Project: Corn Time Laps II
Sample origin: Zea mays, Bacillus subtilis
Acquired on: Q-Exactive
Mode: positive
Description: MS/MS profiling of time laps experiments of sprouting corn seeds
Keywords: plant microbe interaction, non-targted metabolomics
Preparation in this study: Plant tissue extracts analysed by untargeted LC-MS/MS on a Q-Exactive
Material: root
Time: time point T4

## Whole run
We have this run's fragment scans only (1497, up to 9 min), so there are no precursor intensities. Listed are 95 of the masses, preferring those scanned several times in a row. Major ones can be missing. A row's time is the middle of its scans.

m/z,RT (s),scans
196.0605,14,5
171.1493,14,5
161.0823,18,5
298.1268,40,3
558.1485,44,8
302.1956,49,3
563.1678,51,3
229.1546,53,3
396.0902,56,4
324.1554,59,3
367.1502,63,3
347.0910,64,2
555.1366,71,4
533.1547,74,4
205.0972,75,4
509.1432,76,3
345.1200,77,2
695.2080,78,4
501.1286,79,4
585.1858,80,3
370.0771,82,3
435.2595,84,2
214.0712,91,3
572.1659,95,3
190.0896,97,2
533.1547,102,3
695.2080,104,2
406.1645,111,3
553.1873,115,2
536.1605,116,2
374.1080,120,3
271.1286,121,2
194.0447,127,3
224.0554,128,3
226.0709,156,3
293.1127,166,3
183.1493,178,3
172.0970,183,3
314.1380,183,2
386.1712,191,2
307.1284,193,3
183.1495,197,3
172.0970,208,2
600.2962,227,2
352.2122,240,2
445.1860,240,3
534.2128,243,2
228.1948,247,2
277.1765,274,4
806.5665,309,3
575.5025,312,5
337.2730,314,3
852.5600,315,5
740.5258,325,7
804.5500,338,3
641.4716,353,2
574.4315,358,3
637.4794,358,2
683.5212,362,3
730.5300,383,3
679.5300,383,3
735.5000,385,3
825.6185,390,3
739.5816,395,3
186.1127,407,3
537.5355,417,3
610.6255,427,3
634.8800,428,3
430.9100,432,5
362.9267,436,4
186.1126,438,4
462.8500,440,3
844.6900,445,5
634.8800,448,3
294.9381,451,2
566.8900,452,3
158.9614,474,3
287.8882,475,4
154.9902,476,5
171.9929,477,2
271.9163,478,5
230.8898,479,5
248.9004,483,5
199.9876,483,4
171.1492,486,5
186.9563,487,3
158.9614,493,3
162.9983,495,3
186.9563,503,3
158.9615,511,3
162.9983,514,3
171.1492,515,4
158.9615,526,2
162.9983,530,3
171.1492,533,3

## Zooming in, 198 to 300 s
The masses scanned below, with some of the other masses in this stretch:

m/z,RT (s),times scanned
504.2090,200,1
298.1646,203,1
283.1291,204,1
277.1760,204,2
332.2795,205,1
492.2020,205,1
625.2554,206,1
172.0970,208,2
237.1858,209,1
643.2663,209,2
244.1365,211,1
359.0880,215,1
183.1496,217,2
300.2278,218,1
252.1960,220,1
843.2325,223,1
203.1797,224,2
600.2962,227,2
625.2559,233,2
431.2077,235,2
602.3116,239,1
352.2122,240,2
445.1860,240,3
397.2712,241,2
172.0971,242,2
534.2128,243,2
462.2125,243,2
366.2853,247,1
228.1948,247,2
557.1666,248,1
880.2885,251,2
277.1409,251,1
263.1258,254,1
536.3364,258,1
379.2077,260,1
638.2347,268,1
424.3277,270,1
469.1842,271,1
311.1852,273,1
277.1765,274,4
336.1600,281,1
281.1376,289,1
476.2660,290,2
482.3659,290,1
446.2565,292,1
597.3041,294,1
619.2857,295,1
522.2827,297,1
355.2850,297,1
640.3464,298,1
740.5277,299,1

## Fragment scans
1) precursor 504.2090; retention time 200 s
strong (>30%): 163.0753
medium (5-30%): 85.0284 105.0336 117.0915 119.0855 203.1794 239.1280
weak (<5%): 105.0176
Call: Candidate ion formulas, none certain: C22H34NO12+, score 0.64; C23H38NO7S2+, score 0.09. The first would be C22H30O12 as [M+NH4]+. Under C22H34NO12+: peaks explained: 239.1280 C13H19O4+, 203.1794 C15H23+, 163.0753 C10H11O2+, 119.0855 C9H11+, 117.0915 C6H13O2+, 105.0336 C7H5O+, 105.0176 C3H5O4+, 85.0284 C4H5O2+.

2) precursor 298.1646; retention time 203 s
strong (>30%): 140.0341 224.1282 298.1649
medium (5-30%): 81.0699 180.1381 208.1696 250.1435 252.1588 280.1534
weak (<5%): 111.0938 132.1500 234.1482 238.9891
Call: Ion C15H24NO5+, likely [M+H]+ of C15H23NO5; structure open.
Peak formulas, by exact mass:
298.1649 = C15H24NO5+ precursor
280.1534 = C15H22NO4+ (loss of H2O)
252.1588 = C14H22NO3+ (loss of CH2O2)
250.1435 = C14H20NO3+ (loss of CH4O2)
234.1482 = C14H20NO2+ (loss of CH2O2 + H2O)
224.1282 = C12H18NO3+ (loss of C3H6O2)
208.1696 = C13H22NO+ (loss of C2H2O4)
180.1381 = C11H18NO+
140.0341 = C6H6NO3+
81.0699 = C6H9+

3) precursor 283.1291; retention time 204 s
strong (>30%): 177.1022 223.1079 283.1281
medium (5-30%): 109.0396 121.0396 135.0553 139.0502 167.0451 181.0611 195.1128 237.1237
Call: Ion C13H19N2O5+, likely [M+H]+ of C13H18N2O5; structure open. Class: Carboxylic acids and derivatives.
Peak formulas, by exact mass:
283.1281 = C13H19N2O5+ precursor
237.1237 = C12H17N2O3+ (loss of CH2O2)
223.1079 = C11H15N2O3+ (loss of C2H4O2)
195.1128 = C10H15N2O2+ (loss of C3H4O3)
181.0611 = C8H9N2O3+
177.1022 = C10H13N2O+
167.0451 = C7H7N2O3+
139.0502 = C6H7N2O2+
135.0553 = C7H7N2O+
121.0396 = C6H5N2O+
109.0396 = C5H5N2O+

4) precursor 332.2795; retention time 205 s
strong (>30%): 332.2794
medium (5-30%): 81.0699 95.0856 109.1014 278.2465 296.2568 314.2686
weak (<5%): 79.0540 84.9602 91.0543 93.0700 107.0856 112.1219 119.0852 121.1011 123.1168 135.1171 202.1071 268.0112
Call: Ion C18H38NO4+, likely [M+H]+ of C18H37NO4; structure open.
Peak formulas, by exact mass:
332.2794 = C18H38NO4+ precursor
314.2686 = C18H36NO3+ (loss of H2O)
296.2568 = C18H34NO2+ (loss of 2 H2O)
278.2465 = C18H32NO+ (loss of 3 H2O)
135.1171 = C10H15+
123.1168 = C9H15+
121.1011 = C9H13+
119.0852 = C9H11+
109.1014 = C8H13+
107.0856 = C8H11+
95.0856 = C7H11+
93.0700 = C7H9+
91.0543 = C7H7+
81.0699 = C6H9+
79.0540 = C6H7+

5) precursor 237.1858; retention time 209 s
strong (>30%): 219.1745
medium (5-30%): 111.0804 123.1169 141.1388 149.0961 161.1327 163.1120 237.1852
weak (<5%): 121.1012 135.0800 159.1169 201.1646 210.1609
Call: Ion formula C15H25O2+; adduct and structure open. Class: Prenol lipids.
Peak formulas, by exact mass:
237.1852 = C15H25O2+ precursor
219.1745 = C15H23O+ (loss of H2O)
201.1646 = C15H21+ (loss of 2 H2O)
163.1120 = C11H15O+ (loss of C4H10O)
161.1327 = C12H17+ (loss of C3H8O2)
159.1169 = C12H15+
149.0961 = C10H13O+ (loss of C5H12O)
135.0800 = C9H11O+
123.1169 = C9H15+
121.1012 = C9H13+
111.0804 = C7H11O+

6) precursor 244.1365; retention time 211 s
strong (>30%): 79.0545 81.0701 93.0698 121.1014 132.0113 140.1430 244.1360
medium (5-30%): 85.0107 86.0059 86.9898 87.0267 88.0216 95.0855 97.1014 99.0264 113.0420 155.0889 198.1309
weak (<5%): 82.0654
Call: Ion C12H22NO2S+, likely [M+H]+ of C12H21NO2S; structure open. Class: Carboxylic acids and derivatives.
Structure candidates for C12H21NO2S [M+H]+, most likely first:
CCCCCC=CCC1NC(C(=O)O)CS1 (in silico): 0.17
CC(C)=CCCC(C)C1NC(C(=O)O)CS1: 0.04
other: 0.79
Peak formulas, by exact mass:
244.1360 = C12H22NO2S+ precursor
198.1309 = C11H20NS+ (loss of CH2O2)
155.0889 = C9H15S+ (loss of C3H7NO2)
140.1430 = C9H18N+
132.0113 = C4H6NO2S+
121.1014 = C9H13+
113.0420 = C6H9S+
99.0264 = C5H7S+
97.1014 = C7H13+
95.0855 = C7H11+
93.0698 = C7H9+
88.0216 = C3H6NS+
87.0267 = C4H7S+
86.9898 = C3H3OS+
86.0059 = C3H4NS+
85.0107 = C4H5S+
82.0654 = C5H8N+
81.0701 = C6H9+
79.0545 = C6H7+

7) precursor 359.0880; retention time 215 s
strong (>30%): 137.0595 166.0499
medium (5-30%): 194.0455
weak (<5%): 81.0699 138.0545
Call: Candidate ion formulas, none certain: C17H15N2O7+, score 0.44.

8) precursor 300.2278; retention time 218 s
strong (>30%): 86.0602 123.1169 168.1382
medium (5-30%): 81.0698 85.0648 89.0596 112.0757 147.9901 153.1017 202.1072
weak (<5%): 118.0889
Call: Candidate ion formulas, none certain: C15H30N3O3+, score 0.70. The first would be C15H29N3O3 as [M+H]+. Under C15H30N3O3+: fragments: 168.1382 C10H18NO+, 153.1017 C8H13N2O+, 123.1169 C9H15+, 112.0757 C6H10NO+, 86.0602 C4H8NO+, 85.0648 C5H9O+, 81.0698 C6H9+.

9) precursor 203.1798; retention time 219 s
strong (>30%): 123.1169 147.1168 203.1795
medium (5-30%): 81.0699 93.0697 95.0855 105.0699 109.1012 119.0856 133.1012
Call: Ion formula C15H23+; adduct and structure open.
Peak formulas, by exact mass:
203.1795 = C15H23+ precursor
147.1168 = C11H15+ (loss of C4H8)
133.1012 = C10H13+ (loss of C5H10)
123.1169 = C9H15+ (loss of C6H8)
119.0856 = C9H11+ (loss of C6H12)
109.1012 = C8H13+ (loss of C7H10)
105.0699 = C8H9+ (loss of C7H14)
95.0855 = C7H11+
93.0697 = C7H9+
81.0699 = C6H9+

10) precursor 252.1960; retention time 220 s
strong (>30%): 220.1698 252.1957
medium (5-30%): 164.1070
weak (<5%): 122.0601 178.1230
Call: Ion formula C15H26NO2+; adduct and structure open.
Peak formulas, by exact mass:
252.1957 = C15H26NO2+ precursor
220.1698 = C14H22NO+ (loss of CH4O)
178.1230 = C11H16NO+ (loss of C4H10O)
164.1070 = C10H14NO+ (loss of C5H12O)
122.0601 = C7H8NO+

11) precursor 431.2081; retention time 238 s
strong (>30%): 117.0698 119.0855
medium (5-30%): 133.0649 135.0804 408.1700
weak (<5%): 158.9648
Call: Tentative composition C24H31O7+.
Peak formulas, by exact mass:
135.0804 = C9H11O+
133.0649 = C9H9O+
119.0855 = C9H11+
117.0698 = C9H9+

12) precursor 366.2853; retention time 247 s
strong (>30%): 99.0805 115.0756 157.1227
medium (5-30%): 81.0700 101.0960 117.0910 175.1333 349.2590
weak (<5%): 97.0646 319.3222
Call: Ion C18H40NO6+, likely [M+NH4]+ of C18H36O6; structure open.
Structure candidates for C18H36O6 [M+NH4]+, most likely first:
C=CCOCC(C)OCC(C)OCC(C)OCC(C)OCC(C)O: 0.17
CC1COC(C)COC(C)COC(C)COC(C)COC(C)CO1: 0.11
1,5,9,13,17,21-hexaoxacyclotetracosane, C1COCCCOCCCOCCCOCCCOCCCOC1: 0.07
C=CCOC(C)COC(C)COC(C)COC(C)COC(C)CO: 0.04
other: 0.61
Peak formulas, by exact mass:
349.2590 = C18H37O6+ (loss of NH3)
175.1333 = C9H19O3+
157.1227 = C9H17O2+
117.0910 = C6H13O2+
115.0756 = C6H11O2+
101.0960 = C6H13O+
99.0805 = C6H11O+
97.0646 = C6H9O+
81.0700 = C6H9+

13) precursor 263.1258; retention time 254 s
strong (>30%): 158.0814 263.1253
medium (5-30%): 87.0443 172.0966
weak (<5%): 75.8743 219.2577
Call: Small ions: 158.0814 C7H12NO3+, 87.0443 C4H7O2+.

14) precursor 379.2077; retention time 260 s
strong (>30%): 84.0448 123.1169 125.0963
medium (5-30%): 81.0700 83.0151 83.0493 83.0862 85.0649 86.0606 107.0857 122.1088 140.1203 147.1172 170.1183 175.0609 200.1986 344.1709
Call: Tentative composition C16H31N2O8+.
Peak formulas, by exact mass:
344.1709 = C16H26NO7+ (loss of H2O + NH3)
175.0609 = C7H11O5+
170.1183 = C9H16NO2+
147.1172 = C11H15+
125.0963 = C8H13O+
123.1169 = C9H15+
107.0857 = C8H11+
86.0606 = C4H8NO+
85.0649 = C5H9O+
84.0448 = C4H6NO+
83.0862 = C6H11+
83.0493 = C5H7O+
81.0700 = C6H9+

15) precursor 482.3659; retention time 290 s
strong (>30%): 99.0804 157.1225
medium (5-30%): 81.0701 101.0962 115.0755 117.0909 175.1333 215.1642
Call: Ion C24H52NO8+, likely [M+NH4]+ of C24H48O8; structure open.
Structure candidates for C24H48O8 [M+NH4]+, most likely first:
C=CCOCC(C)OCC(C)OCC(C)OCC(C)OCC(C)OCC(C)OCC(C)O (in silico): 0.16
1,5,9,13,17,21,25,29-octaoxacyclodotriacontane, C1COCCCOCCCOCCCOCCCOCCCOCCCOCCCOC1: 0.05
CCC(C)(C)C(=O)OCCCOCCCOCCCOCCCOCCCOCCCO: 0.05
other: 0.74
Peak formulas, by exact mass:
215.1642 = C12H23O3+
175.1333 = C9H19O3+
157.1225 = C9H17O2+
117.0909 = C6H13O2+
115.0755 = C6H11O2+
101.0962 = C6H13O+
99.0804 = C6H11O+
81.0701 = C6H9+

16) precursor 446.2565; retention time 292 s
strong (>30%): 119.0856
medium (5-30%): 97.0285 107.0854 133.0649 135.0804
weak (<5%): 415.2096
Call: Ion C25H36NO6+, likely [M+NH4]+ of C25H32O6; structure open.
Structure candidates for C25H32O6 [M+NH4]+, most likely first:
Cc1ccc(C2OC(C(O)CO)C3OC(c4ccc(C)c(C)c4)OC(C)C3O2)cc1C: 0.13
Cc1ccc(C2OC3COC(c4ccc(C(C)C)cc4)OC3C(C(O)CO)O2)cc1C: 0.09
Cc1ccc(C2OCC3OC(c4ccc(C(C)C)cc4)OC(C(O)CO)C3O2)cc1C: 0.05
other: 0.73
Peak formulas, by exact mass:
415.2096 = C24H31O6+ (loss of CH5N)
135.0804 = C9H11O+
133.0649 = C9H9O+
119.0856 = C9H11+
107.0854 = C8H11+
97.0285 = C5H5O2+

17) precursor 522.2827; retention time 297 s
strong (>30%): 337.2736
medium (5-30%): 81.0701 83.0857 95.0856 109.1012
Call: Ion formula C24H45NO9P+; adduct and structure open. Class: Glycerophospholipids.
Peak formulas, by exact mass:
337.2736 = C21H37O3+
109.1012 = C8H13+
95.0856 = C7H11+
83.0857 = C6H11+
81.0701 = C6H9+

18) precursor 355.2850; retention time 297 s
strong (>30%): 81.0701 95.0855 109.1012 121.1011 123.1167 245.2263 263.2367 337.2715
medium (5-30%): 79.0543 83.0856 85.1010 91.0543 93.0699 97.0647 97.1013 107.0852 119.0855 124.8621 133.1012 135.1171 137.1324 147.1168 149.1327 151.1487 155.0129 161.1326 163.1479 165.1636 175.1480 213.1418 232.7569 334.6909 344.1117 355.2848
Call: Ion formula C21H39O4+; adduct and structure open.
Peak formulas, by exact mass:
355.2848 = C21H39O4+ precursor
263.2367 = C18H31O+ (loss of C3H8O3)
245.2263 = C18H29+
175.1480 = C13H19+
165.1636 = C12H21+
163.1479 = C12H19+
161.1326 = C12H17+
151.1487 = C11H19+
149.1327 = C11H17+
147.1168 = C11H15+
137.1324 = C10H17+
135.1171 = C10H15+
133.1012 = C10H13+
123.1167 = C9H15+
121.1011 = C9H13+
119.0855 = C9H11+
109.1012 = C8H13+
107.0852 = C8H11+
97.1013 = C7H13+
97.0647 = C6H9O+
95.0855 = C7H11+
93.0699 = C7H9+
91.0543 = C7H7+
85.1010 = C6H13+
83.0856 = C6H11+
81.0701 = C6H9+
79.0543 = C6H7+

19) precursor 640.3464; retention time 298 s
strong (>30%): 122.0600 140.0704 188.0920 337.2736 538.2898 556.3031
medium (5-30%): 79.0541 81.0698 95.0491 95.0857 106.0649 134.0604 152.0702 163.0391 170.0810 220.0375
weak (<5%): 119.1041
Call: Ion C29H55NO12P+, likely [M+H]+ of C29H54NO12P; structure open.
Structure candidates for C29H54NO12P [M+H]+, most likely first:
CCCCCC=CCC=CCCCCCCCC(=O)OCC(O)COP(=O)(O)OCCNCC1(O)OCC(O)C(O)C1O: 0.39
CCCCCC=CCC=CCCCCCCCC(=O)OC(CO)COP(=O)(O)OCCNCC1(O)OCC(O)C(O)C1O: 0.27
Hexosyl LPE 18:2, CCCCCC=CCC=CCCCCCCCC(=O)OC(CO)COP(=O)(O)OCCNC1OC(CO)C(O)C(O)C1O: 0.06
other: 0.28
Peak formulas, by exact mass:
556.3031 = C28H47NO8P+
337.2736 = C21H37O3+
220.0375 = C7H11NO5P+
188.0920 = C8H14NO4+
170.0810 = C8H12NO3+
163.0391 = C9H7O3+
152.0702 = C8H10NO2+
140.0704 = C7H10NO2+
134.0604 = C8H8NO+
122.0600 = C7H8NO+
106.0649 = C7H8N+
95.0857 = C7H11+
95.0491 = C6H7O+
81.0698 = C6H9+
79.0541 = C6H7+

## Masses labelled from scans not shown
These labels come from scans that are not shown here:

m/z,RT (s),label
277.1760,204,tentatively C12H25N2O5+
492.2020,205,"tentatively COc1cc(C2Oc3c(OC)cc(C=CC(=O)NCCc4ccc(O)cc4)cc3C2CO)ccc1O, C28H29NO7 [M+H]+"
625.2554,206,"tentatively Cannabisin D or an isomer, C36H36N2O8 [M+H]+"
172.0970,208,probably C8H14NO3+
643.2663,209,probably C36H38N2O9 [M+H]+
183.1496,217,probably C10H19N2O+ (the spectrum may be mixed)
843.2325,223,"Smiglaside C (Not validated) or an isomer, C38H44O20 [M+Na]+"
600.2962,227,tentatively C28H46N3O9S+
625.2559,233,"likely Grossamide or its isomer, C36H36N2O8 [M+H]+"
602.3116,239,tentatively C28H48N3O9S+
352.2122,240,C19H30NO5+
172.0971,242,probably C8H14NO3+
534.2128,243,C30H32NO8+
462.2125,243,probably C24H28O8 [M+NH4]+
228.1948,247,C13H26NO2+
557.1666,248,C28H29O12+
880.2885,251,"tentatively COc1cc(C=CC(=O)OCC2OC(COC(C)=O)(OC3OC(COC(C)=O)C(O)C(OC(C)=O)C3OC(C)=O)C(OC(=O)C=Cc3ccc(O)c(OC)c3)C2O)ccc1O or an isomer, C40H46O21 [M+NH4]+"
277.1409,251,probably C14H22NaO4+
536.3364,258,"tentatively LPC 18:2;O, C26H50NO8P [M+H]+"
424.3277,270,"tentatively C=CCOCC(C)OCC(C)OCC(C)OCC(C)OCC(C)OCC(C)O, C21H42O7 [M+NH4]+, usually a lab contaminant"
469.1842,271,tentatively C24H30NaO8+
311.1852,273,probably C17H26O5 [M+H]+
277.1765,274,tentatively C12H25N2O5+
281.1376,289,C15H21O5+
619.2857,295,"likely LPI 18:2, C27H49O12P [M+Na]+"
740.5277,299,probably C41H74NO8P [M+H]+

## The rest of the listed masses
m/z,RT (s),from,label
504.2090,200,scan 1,unassigned
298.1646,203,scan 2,probably C15H23NO5 [M+H]+
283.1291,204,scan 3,probably C13H18N2O5 [M+H]+
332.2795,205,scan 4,probably C18H37NO4 [M+H]+
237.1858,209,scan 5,C15H25O2+
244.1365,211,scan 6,probably C12H21NO2S [M+H]+
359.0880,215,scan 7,unassigned
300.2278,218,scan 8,unassigned
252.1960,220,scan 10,C15H26NO2+
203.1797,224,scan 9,C15H23+
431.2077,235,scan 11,tentatively C24H31O7+
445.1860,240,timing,probably [M+H]+ of the molecule that gives 462.2125 (C24H28O8)
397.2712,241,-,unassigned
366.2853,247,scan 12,probably C18H36O6 [M+NH4]+
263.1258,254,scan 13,unassigned
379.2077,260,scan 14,tentatively C16H31N2O8+
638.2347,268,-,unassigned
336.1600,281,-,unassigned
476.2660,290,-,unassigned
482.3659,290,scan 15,probably C24H48O8 [M+NH4]+
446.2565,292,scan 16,probably C25H32O6 [M+NH4]+
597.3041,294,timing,probably [M+H]+ of the molecule that gives 619.2857 (likely LPI 18:2)
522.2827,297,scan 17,C24H45NO9P+
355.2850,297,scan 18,C21H39O4+
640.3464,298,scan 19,probably C29H54NO12P [M+H]+

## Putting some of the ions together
- At 243 s, 2 masses probably come from one molecule, C24H28O8: 462.2125 [M+NH4]+ and 445.1860 [M+H]+.
- At 295 s, 2 masses probably come from one molecule, likely LPI 18:2 (C27H49O12P): 619.2857 [M+Na]+ and 597.3041 [M+H]+.